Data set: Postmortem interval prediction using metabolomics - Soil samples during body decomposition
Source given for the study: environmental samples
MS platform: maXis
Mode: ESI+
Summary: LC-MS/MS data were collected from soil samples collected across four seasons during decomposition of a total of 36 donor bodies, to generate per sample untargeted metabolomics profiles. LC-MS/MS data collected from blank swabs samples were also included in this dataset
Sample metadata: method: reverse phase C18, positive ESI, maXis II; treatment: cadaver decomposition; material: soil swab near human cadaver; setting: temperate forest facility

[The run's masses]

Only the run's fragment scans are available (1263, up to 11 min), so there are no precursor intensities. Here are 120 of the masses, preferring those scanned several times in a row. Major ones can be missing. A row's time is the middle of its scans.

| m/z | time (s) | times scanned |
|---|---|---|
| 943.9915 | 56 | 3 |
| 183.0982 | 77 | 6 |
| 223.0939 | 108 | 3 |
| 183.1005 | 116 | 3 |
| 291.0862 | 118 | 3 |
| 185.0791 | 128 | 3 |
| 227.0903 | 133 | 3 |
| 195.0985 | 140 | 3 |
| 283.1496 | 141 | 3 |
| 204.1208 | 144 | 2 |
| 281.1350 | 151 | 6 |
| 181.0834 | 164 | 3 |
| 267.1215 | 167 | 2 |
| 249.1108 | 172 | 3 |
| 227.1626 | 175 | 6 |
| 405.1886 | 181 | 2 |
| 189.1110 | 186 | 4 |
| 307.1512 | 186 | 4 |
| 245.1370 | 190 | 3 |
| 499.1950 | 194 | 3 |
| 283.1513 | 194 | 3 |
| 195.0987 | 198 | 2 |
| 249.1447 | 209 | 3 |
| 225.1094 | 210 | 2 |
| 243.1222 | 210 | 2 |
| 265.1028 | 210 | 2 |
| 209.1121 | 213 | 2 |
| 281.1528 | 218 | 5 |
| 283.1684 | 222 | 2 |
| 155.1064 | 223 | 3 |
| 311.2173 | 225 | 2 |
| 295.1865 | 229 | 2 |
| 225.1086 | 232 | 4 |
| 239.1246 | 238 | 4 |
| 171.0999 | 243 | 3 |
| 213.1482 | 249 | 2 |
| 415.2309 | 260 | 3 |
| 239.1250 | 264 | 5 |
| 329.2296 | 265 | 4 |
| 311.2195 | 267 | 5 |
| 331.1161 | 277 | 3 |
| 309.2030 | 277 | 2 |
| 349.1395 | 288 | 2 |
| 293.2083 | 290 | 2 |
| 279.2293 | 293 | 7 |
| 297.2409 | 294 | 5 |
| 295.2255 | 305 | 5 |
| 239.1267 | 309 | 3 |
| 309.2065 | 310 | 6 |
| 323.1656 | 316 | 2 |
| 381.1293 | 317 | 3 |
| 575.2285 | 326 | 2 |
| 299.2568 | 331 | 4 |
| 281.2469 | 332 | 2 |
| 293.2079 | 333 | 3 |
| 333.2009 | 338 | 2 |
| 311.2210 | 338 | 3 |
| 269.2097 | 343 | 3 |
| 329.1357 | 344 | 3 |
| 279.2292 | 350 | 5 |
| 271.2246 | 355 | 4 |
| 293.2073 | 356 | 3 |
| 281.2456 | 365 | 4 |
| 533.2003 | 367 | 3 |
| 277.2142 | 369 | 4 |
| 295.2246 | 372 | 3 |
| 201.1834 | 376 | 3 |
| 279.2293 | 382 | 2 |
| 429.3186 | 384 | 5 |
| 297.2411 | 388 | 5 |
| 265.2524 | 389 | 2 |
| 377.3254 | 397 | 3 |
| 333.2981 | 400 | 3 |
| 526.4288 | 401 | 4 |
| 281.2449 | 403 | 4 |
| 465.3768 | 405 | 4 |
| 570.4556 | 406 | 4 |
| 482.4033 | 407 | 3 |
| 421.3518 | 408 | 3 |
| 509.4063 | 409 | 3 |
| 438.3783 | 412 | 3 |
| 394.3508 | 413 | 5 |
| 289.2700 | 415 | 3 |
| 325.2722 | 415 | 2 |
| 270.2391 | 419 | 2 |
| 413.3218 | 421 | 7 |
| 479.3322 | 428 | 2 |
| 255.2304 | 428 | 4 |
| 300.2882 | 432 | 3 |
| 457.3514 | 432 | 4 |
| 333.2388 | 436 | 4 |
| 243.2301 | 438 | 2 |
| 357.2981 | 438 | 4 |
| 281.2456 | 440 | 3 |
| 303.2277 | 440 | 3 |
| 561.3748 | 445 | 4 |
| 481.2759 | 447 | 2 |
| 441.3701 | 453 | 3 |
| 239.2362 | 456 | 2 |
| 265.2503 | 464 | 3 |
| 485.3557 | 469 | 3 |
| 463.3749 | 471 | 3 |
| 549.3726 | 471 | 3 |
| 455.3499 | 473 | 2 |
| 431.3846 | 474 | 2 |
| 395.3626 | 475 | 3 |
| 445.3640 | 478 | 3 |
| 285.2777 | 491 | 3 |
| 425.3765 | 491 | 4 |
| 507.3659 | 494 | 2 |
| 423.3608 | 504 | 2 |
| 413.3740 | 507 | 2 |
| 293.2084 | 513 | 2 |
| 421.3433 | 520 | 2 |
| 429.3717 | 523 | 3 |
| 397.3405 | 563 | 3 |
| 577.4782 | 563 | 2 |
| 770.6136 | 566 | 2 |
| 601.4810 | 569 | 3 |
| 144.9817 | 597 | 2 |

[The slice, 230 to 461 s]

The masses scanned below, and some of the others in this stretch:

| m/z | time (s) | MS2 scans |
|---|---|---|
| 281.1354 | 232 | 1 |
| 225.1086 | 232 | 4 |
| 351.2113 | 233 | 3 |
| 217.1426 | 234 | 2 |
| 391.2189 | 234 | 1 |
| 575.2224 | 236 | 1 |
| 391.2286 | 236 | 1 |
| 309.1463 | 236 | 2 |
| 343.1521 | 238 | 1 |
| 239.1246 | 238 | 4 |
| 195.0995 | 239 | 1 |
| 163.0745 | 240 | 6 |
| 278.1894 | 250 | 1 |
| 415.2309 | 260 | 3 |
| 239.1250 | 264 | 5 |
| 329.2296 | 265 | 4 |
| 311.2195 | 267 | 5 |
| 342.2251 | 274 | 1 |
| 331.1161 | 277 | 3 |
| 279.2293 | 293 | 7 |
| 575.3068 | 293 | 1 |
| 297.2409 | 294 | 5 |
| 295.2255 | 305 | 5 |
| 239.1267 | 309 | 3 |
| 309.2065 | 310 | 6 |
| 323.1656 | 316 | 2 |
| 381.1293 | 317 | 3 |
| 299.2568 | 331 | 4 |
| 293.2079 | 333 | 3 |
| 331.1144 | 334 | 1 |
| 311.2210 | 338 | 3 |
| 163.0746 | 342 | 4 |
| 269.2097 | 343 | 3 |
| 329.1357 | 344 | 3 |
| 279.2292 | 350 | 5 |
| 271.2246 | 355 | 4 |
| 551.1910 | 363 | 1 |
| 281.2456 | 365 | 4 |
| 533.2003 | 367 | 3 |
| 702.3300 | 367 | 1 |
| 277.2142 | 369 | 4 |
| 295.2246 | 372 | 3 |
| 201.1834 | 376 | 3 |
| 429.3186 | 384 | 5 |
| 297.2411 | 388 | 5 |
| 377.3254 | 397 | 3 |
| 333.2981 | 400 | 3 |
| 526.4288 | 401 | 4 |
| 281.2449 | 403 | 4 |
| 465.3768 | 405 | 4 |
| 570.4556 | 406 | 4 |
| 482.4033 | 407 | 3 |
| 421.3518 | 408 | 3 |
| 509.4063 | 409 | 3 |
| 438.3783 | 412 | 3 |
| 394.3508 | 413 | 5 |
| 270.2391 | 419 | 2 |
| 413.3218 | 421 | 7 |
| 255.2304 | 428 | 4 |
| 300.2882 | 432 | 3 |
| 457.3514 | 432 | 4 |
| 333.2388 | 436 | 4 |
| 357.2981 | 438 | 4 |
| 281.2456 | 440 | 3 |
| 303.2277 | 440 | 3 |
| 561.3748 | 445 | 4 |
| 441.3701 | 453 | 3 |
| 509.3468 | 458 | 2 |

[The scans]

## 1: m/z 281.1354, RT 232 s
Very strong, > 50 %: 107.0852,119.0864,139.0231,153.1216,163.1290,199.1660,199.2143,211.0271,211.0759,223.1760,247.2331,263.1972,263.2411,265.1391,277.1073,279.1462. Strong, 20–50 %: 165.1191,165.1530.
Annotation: No confident formula. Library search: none.

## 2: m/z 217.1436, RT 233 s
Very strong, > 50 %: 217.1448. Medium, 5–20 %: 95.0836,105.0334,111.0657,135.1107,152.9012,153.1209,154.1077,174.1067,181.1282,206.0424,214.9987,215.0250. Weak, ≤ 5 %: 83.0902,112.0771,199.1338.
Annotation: Ion formula probably C11H21O4+. A better scan would help confirm this.

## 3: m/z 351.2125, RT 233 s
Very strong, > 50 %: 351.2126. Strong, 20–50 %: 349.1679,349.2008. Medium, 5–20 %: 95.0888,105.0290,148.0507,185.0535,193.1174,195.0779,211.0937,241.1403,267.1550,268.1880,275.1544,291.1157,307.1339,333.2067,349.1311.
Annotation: Ion formula probably C18H32NaO5+. A better scan would help confirm this.

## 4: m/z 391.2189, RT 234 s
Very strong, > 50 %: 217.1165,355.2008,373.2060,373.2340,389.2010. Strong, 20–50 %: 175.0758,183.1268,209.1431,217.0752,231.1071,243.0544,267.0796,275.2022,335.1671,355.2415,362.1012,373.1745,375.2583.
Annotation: Losses from the precursor: HCl to 355.2415, 2 H2O to 355.2008. No confident formula. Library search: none.

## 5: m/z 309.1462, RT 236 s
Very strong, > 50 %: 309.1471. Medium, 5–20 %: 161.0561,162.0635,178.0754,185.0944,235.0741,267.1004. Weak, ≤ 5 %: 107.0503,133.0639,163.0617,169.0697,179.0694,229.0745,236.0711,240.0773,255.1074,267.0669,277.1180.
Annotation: Losses from the precursor: C3H6 to 267.1004. No confident formula. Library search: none.

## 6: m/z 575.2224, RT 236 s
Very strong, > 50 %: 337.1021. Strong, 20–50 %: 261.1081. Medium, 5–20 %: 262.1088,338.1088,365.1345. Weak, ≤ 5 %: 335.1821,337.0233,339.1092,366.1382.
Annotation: Ion formula probably C31H36NaO9+. Confidence 0.60.
Peak formulas, by exact mass: 261.1081 C13H18NaO4+ | 337.1021 C18H18NaO5+

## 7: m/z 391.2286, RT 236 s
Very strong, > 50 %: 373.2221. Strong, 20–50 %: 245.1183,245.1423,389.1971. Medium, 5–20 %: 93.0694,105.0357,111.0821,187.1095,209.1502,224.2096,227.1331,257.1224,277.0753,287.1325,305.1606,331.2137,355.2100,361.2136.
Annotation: Losses from the precursor: H2O to 373.2221, 2 H2O to 355.2100. Low-mass fragments fit 111.0821 C7H11O+. No confident formula. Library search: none.

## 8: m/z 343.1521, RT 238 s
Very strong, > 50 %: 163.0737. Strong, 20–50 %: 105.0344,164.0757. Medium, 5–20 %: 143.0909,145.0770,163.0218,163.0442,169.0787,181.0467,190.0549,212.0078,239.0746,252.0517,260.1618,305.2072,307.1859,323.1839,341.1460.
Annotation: Likely Di(propylene glycol) dibenzoate, CC(COCC(C)OC(=O)c1ccccc1)OC(=O)c1ccccc1 or a close isomer (C20H22O5, [M+H]+). Confidence 0.75. Likely class: Benzene and substituted derivatives.
Peak formulas, by exact mass: 105.0344 C7H5O+ | 163.0737 C10H11O2+
Structure candidates for C20H22O5 [M+H]+, most likely first: Di(propylene glycol) dibenzoate, CC(COCC(C)OC(=O)c1ccccc1)OC(=O)c1ccccc1 0.43 | 2-(2-benzoyloxypropoxy)propyl benzoate, CC(COC(=O)c1ccccc1)OCC(C)OC(=O)c1ccccc1 0.07 | 3-(3-benzoyloxypropoxy)propyl benzoate, O=C(OCCCOCCCOC(=O)c1ccccc1)c1ccccc1 0.06 | something else 0.44

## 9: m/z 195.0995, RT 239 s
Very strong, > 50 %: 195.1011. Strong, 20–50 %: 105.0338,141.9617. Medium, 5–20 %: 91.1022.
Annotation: Ion formula probably C11H15O3+. May be an in-source fragment.

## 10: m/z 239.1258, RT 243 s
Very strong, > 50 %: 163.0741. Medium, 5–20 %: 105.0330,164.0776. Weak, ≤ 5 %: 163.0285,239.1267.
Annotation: Ion C13H19O4+, likely [M+H]+ of C13H18O4; structure open. Confidence 1.00. Likely class: Benzene and substituted derivatives.
Peak formulas, by exact mass: 105.0330 C7H5O+ | 163.0741 C10H11O2+ | 239.1267 C13H19O4+ precursor

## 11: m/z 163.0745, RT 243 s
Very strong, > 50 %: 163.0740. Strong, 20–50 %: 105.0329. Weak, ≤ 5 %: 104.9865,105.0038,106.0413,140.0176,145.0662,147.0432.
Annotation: Ion formula C10H11O2+; adduct and structure open. May be an in-source fragment. Confidence 1.00.
Peak formulas, by exact mass: 105.0329 C7H5O+ | 145.0662 C10H9O+ | 147.0432 C9H7O2+ | 163.0740 C10H11O2+ precursor

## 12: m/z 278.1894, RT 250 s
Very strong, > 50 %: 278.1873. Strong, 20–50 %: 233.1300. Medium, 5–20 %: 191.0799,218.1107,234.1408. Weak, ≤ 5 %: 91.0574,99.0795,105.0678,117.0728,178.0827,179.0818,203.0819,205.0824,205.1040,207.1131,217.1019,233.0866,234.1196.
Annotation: Ion formula C20H24N+; adduct and structure open. Confidence 1.00.
Peak formulas, by exact mass: 233.1300 C18H17+ | 278.1873 C20H24N+ precursor

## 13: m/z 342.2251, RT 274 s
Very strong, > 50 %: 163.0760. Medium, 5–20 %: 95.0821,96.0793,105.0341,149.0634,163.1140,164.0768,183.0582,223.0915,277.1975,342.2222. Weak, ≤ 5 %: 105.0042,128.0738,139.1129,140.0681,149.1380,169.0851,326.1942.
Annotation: Ion formula probably C18H32NO5+. Confidence 0.58.
Peak formulas, by exact mass: 96.0793 C6H10N+ | 105.0341 C7H5O+ | 139.1129 C9H15O+ | 163.0760 C10H11O2+ | 169.0851 C9H13O3+ | 277.1975 C14H29O5+ | 326.1942 C17H28NO5+

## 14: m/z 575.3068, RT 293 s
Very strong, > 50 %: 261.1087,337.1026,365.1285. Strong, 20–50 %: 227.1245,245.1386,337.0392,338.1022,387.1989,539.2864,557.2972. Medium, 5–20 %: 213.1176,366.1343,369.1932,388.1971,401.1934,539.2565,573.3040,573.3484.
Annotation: Losses from the precursor: H2O to 557.2972, 2 H2O to 539.2864. No confident formula. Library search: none.

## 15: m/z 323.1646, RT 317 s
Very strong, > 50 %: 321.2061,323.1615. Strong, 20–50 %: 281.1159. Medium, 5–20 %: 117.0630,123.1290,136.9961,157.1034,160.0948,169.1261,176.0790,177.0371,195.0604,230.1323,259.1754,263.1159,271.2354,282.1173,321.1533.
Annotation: Losses from the precursor: C3H6 to 281.1159. No confident formula. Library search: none.

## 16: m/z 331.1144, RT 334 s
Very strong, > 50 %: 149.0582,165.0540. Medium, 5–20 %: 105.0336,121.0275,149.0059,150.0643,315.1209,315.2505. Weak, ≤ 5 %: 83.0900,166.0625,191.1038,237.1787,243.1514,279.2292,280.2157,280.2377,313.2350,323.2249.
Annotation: Ion C18H19O6+, likely [M+H]+ of C18H18O6; structure open. Confidence 0.94. Likely class: Benzene and substituted derivatives.
Peak formulas, by exact mass: 105.0336 C7H5O+ | 121.0275 C7H5O2+ | 149.0582 C9H9O2+ | 165.0540 C9H9O3+
Structure candidates for C18H18O6 [M+H]+, most likely first: O=C(OCCOCCOC(=O)c1ccc(O)cc1)c1ccccc1 (in silico) 0.17 | O=C(OCCOCCOC(=O)c1ccccc1O)c1ccccc1 (in silico) 0.06 | something else 0.77

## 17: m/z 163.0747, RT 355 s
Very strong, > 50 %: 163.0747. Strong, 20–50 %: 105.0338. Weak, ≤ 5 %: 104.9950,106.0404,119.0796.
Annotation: Ion formula C10H11O2+; adduct and structure open. Confidence 1.00.
Peak formulas, by exact mass: 105.0338 C7H5O+ | 163.0747 C10H11O2+ precursor

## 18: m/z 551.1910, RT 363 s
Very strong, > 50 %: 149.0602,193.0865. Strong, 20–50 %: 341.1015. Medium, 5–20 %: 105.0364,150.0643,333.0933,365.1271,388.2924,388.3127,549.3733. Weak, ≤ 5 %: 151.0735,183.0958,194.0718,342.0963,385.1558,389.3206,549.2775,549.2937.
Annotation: Ion C30H31O10+, likely [M+H]+ of C30H30O10; structure open. Confidence 0.91. Likely class: Benzene and substituted derivatives.
Peak formulas, by exact mass: 149.0602 C9H9O2+ | 151.0735 C9H11O2+ | 193.0865 C11H13O3+ | 333.0933 C17H17O7+ | 341.1015 C19H17O6+ | 365.1271 C18H21O8+ | 385.1558 C29H21O+
Structure candidates for C30H30O10 [M+H]+, most likely first: O=C(OCCOCCOC(=O)c1ccccc1C(=O)OCCOCCOC(=O)c1ccccc1)c1ccccc1 (in silico) 0.22 | something else 0.78

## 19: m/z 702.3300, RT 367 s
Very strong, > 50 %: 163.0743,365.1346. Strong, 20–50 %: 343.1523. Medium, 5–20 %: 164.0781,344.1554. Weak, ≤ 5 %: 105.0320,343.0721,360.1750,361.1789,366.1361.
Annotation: Ion formula probably C40H48NO10+. Another ion of the same compound would help confirm this. Confidence 0.54.
Peak formulas, by exact mass: 163.0743 C10H11O2+ | 343.1523 C20H23O5+

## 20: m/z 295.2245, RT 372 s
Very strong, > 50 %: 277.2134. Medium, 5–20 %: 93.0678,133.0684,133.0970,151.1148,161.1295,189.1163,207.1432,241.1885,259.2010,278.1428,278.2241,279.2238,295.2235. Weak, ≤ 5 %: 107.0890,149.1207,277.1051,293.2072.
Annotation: Ion C18H31O3+, likely [M+H]+ of C18H30O3; structure open. Confidence 0.91. Likely class: Fatty Acyls.
Peak formulas, by exact mass: 277.2134 C18H29O2+ | 295.2235 C18H31O3+ precursor

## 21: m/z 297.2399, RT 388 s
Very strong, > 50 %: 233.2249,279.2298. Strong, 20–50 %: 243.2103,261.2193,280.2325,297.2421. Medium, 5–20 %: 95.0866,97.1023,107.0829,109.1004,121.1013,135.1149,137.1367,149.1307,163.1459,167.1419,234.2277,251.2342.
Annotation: Ion C18H33O3+, likely [M+H]+ of C18H32O3; structure open. Confidence 0.81.
Peak formulas, by exact mass: 95.0866 C7H11+ | 97.1023 C7H13+ | 109.1004 C8H13+ | 121.1013 C9H13+ | 135.1149 C10H15+ | 149.1307 C11H17+ | 167.1419 C11H19O+ | 233.2249 C17H29+ | 243.2103 C18H27+ | 251.2342 C17H31O+ | 261.2193 C18H29O+ | 279.2298 C18H31O2+ | 297.2421 C18H33O3+ precursor

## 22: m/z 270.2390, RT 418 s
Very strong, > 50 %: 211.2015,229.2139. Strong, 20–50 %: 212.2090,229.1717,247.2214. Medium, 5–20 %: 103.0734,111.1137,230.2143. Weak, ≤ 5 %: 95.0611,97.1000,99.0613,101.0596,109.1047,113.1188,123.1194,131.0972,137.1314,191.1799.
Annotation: Ion formula probably C16H32NO2+. A better scan would help confirm this. Much of the strong signal is not assigned to this ion.

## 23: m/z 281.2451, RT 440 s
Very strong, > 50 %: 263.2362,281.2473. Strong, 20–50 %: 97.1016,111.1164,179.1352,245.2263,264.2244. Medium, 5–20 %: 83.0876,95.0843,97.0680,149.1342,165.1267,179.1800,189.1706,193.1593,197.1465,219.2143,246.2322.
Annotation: Ion formula C18H33O2+; adduct and structure open. Confidence 0.98.
Peak formulas, by exact mass: 95.0843 C7H11+ | 97.1016 C7H13+ | 111.1164 C8H15+ | 149.1342 C11H17+ | 165.1267 C11H17O+ | 179.1800 C13H23+ | 193.1593 C13H21O+ | 245.2263 C18H29+ | 263.2362 C18H31O+ | 281.2473 C18H33O2+ precursor

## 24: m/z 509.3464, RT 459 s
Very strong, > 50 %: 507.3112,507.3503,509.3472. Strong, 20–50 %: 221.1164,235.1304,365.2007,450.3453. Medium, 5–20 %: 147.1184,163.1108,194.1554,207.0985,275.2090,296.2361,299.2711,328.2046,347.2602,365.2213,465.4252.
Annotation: No confident formula. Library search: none.

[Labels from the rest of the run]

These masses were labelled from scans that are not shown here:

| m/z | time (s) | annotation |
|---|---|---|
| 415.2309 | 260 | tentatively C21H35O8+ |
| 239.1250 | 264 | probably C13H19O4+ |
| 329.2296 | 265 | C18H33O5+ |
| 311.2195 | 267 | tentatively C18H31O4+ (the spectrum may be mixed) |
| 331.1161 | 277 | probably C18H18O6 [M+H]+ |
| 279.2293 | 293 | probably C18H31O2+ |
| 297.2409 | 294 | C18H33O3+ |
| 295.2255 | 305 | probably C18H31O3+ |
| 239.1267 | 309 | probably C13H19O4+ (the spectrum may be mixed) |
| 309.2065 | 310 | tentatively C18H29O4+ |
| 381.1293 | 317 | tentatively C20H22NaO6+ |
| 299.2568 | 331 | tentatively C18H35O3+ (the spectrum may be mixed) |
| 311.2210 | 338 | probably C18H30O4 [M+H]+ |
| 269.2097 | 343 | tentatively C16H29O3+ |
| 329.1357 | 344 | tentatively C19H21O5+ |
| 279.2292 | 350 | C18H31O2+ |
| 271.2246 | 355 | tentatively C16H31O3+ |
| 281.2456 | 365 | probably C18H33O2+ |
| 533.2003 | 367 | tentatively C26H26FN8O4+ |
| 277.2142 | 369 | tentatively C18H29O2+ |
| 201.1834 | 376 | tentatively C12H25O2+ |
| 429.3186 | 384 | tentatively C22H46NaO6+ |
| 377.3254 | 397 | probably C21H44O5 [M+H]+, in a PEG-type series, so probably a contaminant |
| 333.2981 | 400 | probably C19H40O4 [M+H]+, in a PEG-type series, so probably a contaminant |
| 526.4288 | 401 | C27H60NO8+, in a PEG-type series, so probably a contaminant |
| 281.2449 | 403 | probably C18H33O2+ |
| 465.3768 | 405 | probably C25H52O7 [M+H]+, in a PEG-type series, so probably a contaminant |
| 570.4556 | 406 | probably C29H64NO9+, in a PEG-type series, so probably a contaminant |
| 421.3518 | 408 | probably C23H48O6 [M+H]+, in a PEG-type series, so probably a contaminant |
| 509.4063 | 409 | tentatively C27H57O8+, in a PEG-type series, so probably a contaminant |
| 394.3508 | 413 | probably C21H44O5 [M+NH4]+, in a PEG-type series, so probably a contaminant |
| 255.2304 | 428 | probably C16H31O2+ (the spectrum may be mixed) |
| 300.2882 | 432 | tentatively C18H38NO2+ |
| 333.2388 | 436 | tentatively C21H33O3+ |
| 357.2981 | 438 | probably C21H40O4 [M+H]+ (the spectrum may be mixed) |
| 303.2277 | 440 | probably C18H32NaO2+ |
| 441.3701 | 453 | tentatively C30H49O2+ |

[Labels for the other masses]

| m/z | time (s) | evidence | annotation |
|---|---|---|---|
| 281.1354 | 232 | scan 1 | no label |
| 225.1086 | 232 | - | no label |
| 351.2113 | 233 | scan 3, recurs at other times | tentatively C18H32NaO5+ (perhaps background, or a peak's tail) |
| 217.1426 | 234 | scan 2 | tentatively C11H21O4+ |
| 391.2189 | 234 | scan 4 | no label |
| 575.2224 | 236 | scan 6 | tentatively C31H36NaO9+ |
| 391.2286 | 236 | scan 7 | no label |
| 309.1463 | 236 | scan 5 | no label |
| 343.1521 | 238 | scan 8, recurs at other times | likely Di(propylene glycol) dibenzoate or an isomer, C20H22O5 [M+H]+, usually a lab contaminant (perhaps background, or a peak's tail) |
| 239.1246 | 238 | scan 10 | probably C13H18O4 [M+H]+ |
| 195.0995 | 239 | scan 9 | tentatively C11H15O3+ |
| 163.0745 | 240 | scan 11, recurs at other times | C10H11O2+ (perhaps background, or a peak's tail) |
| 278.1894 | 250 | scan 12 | C20H24N+ |
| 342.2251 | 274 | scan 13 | tentatively C18H32NO5+ |
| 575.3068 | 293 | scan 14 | no label |
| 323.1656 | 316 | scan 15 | no label |
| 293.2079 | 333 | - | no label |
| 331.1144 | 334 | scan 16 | probably C18H18O6 [M+H]+ |
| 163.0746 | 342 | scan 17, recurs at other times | C10H11O2+ (perhaps background, or a peak's tail) |
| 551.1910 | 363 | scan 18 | probably C30H30O10 [M+H]+ |
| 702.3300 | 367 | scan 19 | tentatively C40H48NO10+ |
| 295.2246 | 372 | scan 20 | probably C18H30O3 [M+H]+ |
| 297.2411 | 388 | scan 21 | probably C18H32O3 [M+H]+ |
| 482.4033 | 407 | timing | probably [M+NH4]+ of the molecule that gives 465.3768 (C25H52O7), in a PEG-type series, so probably a contaminant |
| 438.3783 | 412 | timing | probably [M+NH4]+ of the molecule that gives 421.3518 (C23H48O6), in a PEG-type series, so probably a contaminant |
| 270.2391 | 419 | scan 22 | tentatively C16H32NO2+ (the spectrum may be mixed) |
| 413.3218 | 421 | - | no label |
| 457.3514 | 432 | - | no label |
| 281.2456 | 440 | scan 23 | C18H33O2+ |
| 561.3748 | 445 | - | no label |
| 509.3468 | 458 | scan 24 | no label |

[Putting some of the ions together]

- At 405 s, 2 masses probably come from one molecule, C25H52O7, in a PEG-type series, so probably a contaminant: 465.3768 [M+H]+ and 482.4033 [M+NH4]+.
- At 408 s, 2 masses probably come from one molecule, C23H48O6, in a PEG-type series, so probably a contaminant: 421.3518 [M+H]+ and 438.3783 [M+NH4]+.